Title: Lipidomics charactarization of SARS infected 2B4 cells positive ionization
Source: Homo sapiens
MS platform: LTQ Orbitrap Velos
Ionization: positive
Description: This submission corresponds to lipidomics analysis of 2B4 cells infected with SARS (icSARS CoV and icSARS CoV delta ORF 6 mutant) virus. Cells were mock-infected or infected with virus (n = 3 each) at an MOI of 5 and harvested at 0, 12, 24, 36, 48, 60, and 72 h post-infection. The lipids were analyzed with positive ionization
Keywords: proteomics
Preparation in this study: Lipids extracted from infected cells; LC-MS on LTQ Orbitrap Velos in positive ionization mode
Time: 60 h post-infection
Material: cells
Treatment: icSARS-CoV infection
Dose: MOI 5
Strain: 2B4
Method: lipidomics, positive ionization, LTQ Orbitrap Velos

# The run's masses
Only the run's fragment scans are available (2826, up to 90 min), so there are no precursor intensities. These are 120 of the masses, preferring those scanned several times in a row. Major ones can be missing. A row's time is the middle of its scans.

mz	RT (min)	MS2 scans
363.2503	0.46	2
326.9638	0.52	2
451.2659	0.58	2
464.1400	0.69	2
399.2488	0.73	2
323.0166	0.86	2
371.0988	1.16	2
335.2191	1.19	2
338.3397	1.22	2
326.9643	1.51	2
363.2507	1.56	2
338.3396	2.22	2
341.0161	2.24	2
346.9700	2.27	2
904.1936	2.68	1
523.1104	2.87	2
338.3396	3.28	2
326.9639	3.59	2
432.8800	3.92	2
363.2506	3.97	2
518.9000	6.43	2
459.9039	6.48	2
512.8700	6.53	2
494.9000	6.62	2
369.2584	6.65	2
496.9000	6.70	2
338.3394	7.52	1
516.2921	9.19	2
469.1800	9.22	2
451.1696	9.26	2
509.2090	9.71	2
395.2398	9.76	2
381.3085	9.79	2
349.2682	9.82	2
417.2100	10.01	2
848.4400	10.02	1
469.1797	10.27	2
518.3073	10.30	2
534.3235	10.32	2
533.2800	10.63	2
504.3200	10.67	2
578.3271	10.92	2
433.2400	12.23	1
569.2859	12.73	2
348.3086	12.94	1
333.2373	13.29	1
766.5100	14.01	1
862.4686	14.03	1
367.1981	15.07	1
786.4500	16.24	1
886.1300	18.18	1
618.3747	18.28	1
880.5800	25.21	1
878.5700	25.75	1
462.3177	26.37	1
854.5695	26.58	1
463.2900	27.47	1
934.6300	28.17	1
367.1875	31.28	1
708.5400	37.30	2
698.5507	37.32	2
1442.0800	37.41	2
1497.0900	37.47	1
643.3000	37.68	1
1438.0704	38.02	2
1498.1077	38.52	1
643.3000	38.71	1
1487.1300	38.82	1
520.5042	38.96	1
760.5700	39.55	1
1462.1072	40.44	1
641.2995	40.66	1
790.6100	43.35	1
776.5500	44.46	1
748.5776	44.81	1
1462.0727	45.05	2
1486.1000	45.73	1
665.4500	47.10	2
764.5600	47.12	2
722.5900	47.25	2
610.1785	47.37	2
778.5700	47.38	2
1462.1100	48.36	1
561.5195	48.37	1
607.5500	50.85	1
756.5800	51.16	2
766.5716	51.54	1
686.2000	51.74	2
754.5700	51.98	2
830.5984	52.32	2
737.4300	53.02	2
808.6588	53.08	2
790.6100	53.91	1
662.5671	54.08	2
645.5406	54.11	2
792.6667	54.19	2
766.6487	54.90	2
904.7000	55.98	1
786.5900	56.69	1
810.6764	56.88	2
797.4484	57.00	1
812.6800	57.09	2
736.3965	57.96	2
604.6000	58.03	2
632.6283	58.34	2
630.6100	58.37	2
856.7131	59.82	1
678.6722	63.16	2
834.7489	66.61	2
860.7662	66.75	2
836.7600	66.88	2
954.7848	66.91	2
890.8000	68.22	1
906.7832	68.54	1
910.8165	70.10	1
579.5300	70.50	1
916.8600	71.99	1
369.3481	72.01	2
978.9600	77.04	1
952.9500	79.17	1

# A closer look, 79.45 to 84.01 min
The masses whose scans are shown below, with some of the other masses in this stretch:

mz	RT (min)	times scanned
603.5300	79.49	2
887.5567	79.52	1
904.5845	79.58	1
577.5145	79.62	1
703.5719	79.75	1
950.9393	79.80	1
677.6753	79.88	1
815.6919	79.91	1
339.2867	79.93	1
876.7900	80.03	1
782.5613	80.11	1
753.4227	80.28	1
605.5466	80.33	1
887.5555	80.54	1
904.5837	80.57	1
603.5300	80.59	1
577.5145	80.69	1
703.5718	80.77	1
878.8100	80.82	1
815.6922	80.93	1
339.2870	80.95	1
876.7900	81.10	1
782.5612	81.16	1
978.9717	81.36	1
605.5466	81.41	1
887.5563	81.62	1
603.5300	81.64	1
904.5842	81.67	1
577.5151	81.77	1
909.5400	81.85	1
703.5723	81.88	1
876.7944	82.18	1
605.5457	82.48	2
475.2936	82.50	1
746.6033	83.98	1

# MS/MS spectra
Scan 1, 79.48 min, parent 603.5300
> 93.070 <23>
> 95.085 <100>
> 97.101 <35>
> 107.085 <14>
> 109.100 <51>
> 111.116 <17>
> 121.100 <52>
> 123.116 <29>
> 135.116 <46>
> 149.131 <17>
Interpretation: Assigned product ions: 121.100 C9H13+, 109.100 C8H13+, 95.085 C7H11+. Level 4: C39H71O4+.

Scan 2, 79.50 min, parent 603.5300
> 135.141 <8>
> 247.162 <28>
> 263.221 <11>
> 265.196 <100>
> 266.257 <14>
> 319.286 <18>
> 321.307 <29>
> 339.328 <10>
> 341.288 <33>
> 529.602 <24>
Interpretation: Likely formula C39H72O5 ([M+H-H2O]+, ion C39H71O4+). A better scan would help confirm this. Estimated probability 0.83.

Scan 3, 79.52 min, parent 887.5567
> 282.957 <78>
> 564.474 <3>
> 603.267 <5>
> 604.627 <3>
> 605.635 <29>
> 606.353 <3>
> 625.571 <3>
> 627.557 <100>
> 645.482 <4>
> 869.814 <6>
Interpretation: The ion is C45H85NaO13P+. A better scan would help confirm this.

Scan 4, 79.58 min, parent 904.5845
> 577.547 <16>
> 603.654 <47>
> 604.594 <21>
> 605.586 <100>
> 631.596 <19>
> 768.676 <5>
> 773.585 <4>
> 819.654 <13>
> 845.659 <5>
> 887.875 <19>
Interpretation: Best ion formula, uncertain: C47H87NO13P+. Estimated probability 0.58.

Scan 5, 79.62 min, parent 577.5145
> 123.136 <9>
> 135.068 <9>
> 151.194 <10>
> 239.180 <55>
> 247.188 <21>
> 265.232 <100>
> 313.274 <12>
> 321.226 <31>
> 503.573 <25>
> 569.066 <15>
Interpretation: The ion is C37H69O4+. A better scan would help confirm this.

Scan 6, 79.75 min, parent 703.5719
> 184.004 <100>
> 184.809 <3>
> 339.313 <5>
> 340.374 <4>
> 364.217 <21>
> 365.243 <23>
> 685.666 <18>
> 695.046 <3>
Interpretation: Ranked ion formulas (unconfirmed): C39H80N2O6P+ 0.13.

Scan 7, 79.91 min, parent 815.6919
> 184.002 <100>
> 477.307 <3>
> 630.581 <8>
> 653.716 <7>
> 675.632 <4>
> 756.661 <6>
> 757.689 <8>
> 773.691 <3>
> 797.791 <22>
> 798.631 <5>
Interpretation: Best ion formula, uncertain: C47H96N2O6P+. A better scan would help confirm this.

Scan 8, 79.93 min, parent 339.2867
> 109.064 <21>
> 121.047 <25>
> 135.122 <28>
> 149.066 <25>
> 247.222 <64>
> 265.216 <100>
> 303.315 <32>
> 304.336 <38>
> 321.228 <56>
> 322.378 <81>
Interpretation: The ion is C21H39O3+. A better scan would help confirm this. Much of the strong signal is not assigned to this ion.

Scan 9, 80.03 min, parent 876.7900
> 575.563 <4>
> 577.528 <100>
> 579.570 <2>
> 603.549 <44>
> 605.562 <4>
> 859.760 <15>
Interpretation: Precursor loses NH3 to 859.760. Best ion formula, uncertain: C55H106NO6+. A better scan would help confirm this.

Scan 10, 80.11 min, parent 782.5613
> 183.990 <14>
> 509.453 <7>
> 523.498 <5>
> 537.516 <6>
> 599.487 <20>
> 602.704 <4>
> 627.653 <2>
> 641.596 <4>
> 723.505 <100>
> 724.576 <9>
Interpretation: Best ion formula, uncertain: C42H82NNaO8P+. Much of the strong signal is not assigned to this ion.

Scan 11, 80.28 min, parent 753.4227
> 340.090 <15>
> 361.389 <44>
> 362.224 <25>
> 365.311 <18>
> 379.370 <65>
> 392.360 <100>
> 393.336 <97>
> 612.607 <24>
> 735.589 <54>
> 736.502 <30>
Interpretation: No annotation.

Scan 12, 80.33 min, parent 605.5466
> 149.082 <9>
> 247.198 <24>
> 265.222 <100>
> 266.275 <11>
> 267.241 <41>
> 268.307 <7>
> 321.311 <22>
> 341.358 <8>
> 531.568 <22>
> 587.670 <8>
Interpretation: The ion is C39H73O4+. A better scan would help confirm this.

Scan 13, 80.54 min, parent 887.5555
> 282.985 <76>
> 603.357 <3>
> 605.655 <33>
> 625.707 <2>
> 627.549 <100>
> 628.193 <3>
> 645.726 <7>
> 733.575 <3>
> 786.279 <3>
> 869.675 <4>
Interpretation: A weak lead: PI 38:4, C47H83O13P, [M+H]+. A better scan would help confirm this. Estimated probability 0.69.

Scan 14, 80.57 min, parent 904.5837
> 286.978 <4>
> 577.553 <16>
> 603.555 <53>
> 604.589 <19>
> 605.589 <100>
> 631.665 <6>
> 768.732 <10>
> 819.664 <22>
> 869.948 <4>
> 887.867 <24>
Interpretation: Probably PI 38:4, C47H83O13P, as [M+NH4]+. A better scan would help confirm this. Estimated probability 0.70.

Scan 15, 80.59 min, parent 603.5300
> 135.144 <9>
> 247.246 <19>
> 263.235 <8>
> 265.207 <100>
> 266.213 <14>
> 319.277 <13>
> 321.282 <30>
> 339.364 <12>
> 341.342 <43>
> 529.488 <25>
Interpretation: Best ion formula, uncertain: C39H71O4+. A better scan would help confirm this.

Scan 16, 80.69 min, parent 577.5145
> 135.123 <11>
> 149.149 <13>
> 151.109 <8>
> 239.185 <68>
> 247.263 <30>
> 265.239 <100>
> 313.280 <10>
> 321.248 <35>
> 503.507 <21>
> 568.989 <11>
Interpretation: Best ion formula, uncertain: C37H69O4+. A better scan would help confirm this.

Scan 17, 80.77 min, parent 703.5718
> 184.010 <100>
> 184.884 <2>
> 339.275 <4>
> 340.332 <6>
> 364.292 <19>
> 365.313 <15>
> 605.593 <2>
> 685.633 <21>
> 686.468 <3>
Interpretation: Ranked ion formulas (unconfirmed): C42H81NaO4P+ 0.20.

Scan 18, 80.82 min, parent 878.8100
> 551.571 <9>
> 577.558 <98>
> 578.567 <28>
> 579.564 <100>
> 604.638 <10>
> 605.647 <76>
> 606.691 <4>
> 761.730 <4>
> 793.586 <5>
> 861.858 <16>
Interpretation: Peaks explained: 604.638 C41H82NO+, 579.564 C38H75O3+, 577.558 C38H73O3+. Best ion formula, uncertain: C55H108NO6+. Estimated probability 0.58.

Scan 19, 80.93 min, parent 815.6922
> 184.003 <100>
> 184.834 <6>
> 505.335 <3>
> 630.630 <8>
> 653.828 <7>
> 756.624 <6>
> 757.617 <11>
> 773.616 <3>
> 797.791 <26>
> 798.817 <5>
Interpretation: Best ion formula, uncertain: C47H96N2O6P+. A better scan would help confirm this.

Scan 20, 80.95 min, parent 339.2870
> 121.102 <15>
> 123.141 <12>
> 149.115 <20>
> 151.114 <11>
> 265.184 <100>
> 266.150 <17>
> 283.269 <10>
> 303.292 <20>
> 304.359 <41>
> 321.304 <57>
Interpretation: Best ion formula, uncertain: C21H39O3+. A better scan would help confirm this. Much of the strong signal is not assigned to this ion.

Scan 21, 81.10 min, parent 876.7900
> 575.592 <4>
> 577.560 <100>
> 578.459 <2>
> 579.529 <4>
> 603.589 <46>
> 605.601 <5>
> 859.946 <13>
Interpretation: Best ion formula, uncertain: C55H106NO6+. A better scan would help confirm this. Estimated probability 0.61.

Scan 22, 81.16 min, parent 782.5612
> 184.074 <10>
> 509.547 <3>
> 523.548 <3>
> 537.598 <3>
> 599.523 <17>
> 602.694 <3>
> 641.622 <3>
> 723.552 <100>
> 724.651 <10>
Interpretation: A weak lead: PC 36:4, C44H80NO8P, [M+H]+. A better scan would help confirm this. Estimated probability 0.59.

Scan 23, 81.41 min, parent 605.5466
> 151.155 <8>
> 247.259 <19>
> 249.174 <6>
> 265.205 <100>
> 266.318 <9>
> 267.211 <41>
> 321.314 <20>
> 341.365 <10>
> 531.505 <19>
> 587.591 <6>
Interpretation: Best ion formula, uncertain: C39H73O4+. A better scan would help confirm this.

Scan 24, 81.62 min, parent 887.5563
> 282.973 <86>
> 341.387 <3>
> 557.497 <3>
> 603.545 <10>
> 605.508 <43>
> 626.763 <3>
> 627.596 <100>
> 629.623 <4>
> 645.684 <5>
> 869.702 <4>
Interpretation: Best ion formula, uncertain: C47H84O13P+. A better scan would help confirm this. Estimated probability 0.70.

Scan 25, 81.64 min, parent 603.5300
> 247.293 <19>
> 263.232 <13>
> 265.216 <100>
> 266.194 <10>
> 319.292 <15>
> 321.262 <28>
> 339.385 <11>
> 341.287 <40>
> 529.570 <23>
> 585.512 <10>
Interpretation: Best ion formula, uncertain: C39H71O4+. A better scan would help confirm this.

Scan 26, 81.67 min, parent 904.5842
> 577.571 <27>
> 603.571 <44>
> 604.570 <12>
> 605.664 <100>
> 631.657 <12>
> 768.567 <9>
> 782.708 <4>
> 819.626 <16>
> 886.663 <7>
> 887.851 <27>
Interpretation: Assigned ions: 603.571 C40H75O3+, 577.571 C42H73+. Best ion formula, uncertain: C47H87NO13P+.

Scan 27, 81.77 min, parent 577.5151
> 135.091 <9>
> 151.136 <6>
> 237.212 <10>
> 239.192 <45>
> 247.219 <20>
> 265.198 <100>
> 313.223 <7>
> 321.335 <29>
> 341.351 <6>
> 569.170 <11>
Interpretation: The ion is C37H69O4+. A better scan would help confirm this.

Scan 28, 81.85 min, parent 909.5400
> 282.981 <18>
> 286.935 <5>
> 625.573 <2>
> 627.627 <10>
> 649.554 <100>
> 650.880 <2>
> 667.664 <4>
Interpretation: Probably PI 38:4, C47H83O13P, as [M+Na]+. Another ion of the same compound would help confirm this. Estimated probability 0.75.

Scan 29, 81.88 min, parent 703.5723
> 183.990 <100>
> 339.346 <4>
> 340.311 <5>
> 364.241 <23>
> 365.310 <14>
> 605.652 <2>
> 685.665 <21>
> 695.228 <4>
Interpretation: Ranked ion formulas (unconfirmed): C39H80N2O6P+ 0.09.

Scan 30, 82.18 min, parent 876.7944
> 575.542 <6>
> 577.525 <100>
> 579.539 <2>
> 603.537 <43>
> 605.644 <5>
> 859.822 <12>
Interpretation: Fragments: 603.537 C39H71O4+, 575.542 C38H71O3+. Lipid: TG 52:2 (C55H102O6, [M+NH4]+).

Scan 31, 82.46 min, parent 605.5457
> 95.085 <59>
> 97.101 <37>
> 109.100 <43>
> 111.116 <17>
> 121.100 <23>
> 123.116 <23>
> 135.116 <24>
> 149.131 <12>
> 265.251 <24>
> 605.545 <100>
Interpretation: Fragments: 265.251 C18H33O+, 109.100 C8H13+, 97.101 C7H13+, 95.085 C7H11+. Likely formula C39H74O5 ([M+H-H2O]+, ion C39H73O4+). Estimated probability 0.95. Likely class: Glycerolipids.

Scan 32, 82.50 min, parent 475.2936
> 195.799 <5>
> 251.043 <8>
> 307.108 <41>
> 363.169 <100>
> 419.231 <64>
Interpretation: Assigned product ions: 419.231 C24H36O4P+, 363.169 C20H28O4P+, 307.108 C16H20O4P+, 251.043 C12H12O4P+. Likely formula C28H43O4P ([M+H]+, ion C28H44O4P+). Estimated probability 0.99. Likely class: Organic phosphoric acids and derivatives.
Ranked candidates for C28H43O4P [M+H]+:
bis(2,4-ditert-butylphenyl) hydrogen phosphate, CC(C)(C)c1ccc(OP(=O)(O)Oc2ccc(C(C)(C)C)cc2C(C)(C)C)c(C(C)(C)C)c1 0.36
something else 0.64

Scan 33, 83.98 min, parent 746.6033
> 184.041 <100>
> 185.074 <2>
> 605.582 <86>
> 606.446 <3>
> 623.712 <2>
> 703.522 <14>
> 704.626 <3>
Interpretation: Precursor loses C2H8NO4P to 605.582. Ranked ion formulas (unconfirmed): C49H80NO4+ 0.23.

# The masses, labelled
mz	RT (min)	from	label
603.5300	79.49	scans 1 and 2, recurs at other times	probably C39H72O5 [M+H-H2O]+ (perhaps background, or a peak's tail)
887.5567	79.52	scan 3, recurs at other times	probably C45H85NaO13P+ (perhaps background, or a peak's tail)
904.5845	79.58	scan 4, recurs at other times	tentatively C47H87NO13P+ (perhaps background, or a peak's tail)
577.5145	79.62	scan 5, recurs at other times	probably C37H69O4+ (perhaps background, or a peak's tail)
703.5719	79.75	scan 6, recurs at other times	unlabelled (perhaps background, or a peak's tail)
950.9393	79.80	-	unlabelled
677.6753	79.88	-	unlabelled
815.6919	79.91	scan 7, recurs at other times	tentatively C47H96N2O6P+ (perhaps background, or a peak's tail)
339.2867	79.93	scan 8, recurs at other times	probably C21H39O3+ (the spectrum may be mixed) (perhaps background, or a peak's tail)
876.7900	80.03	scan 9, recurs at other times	tentatively C55H106NO6+ (perhaps background, or a peak's tail)
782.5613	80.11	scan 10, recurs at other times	tentatively C42H82NNaO8P+ (the spectrum may be mixed) (perhaps background, or a peak's tail)
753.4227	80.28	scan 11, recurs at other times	unlabelled (perhaps background, or a peak's tail)
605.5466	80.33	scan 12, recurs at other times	probably C39H73O4+ (perhaps background, or a peak's tail)
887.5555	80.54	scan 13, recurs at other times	tentatively PI 38:4, C47H83O13P [M+H]+ (perhaps background, or a peak's tail)
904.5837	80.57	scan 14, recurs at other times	likely PI 38:4, C47H83O13P [M+NH4]+ (perhaps background, or a peak's tail)
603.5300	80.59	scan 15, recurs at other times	tentatively C39H71O4+ (perhaps background, or a peak's tail)
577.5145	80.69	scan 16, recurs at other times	tentatively C37H69O4+ (perhaps background, or a peak's tail)
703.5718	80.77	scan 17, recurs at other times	unlabelled (perhaps background, or a peak's tail)
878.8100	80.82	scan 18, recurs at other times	tentatively C55H108NO6+ (perhaps background, or a peak's tail)
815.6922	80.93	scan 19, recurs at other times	tentatively C47H96N2O6P+ (perhaps background, or a peak's tail)
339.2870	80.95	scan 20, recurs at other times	tentatively C21H39O3+ (the spectrum may be mixed) (perhaps background, or a peak's tail)
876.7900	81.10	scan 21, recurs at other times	tentatively C55H106NO6+ (perhaps background, or a peak's tail)
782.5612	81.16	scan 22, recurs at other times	tentatively PC 36:4, C44H80NO8P [M+H]+ (perhaps background, or a peak's tail)
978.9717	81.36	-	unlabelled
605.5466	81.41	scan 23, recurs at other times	tentatively C39H73O4+ (perhaps background, or a peak's tail)
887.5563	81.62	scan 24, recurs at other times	tentatively C47H84O13P+ (perhaps background, or a peak's tail)
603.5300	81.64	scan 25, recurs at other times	tentatively C39H71O4+ (perhaps background, or a peak's tail)
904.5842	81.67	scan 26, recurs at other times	tentatively C47H87NO13P+ (perhaps background, or a peak's tail)
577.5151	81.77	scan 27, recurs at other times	probably C37H69O4+ (perhaps background, or a peak's tail)
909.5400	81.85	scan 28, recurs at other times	likely PI 38:4, C47H83O13P [M+Na]+ (perhaps background, or a peak's tail)
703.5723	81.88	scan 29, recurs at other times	unlabelled (perhaps background, or a peak's tail)
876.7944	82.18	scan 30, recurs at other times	TG 52:2, C55H102O6 [M+NH4]+ (perhaps background, or a peak's tail)
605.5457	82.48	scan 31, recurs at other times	probably C39H74O5 [M+H-H2O]+ (perhaps background, or a peak's tail)
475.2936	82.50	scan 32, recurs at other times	probably C28H43O4P [M+H]+ (perhaps background, or a peak's tail)
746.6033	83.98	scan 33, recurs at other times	unlabelled (perhaps background, or a peak's tail)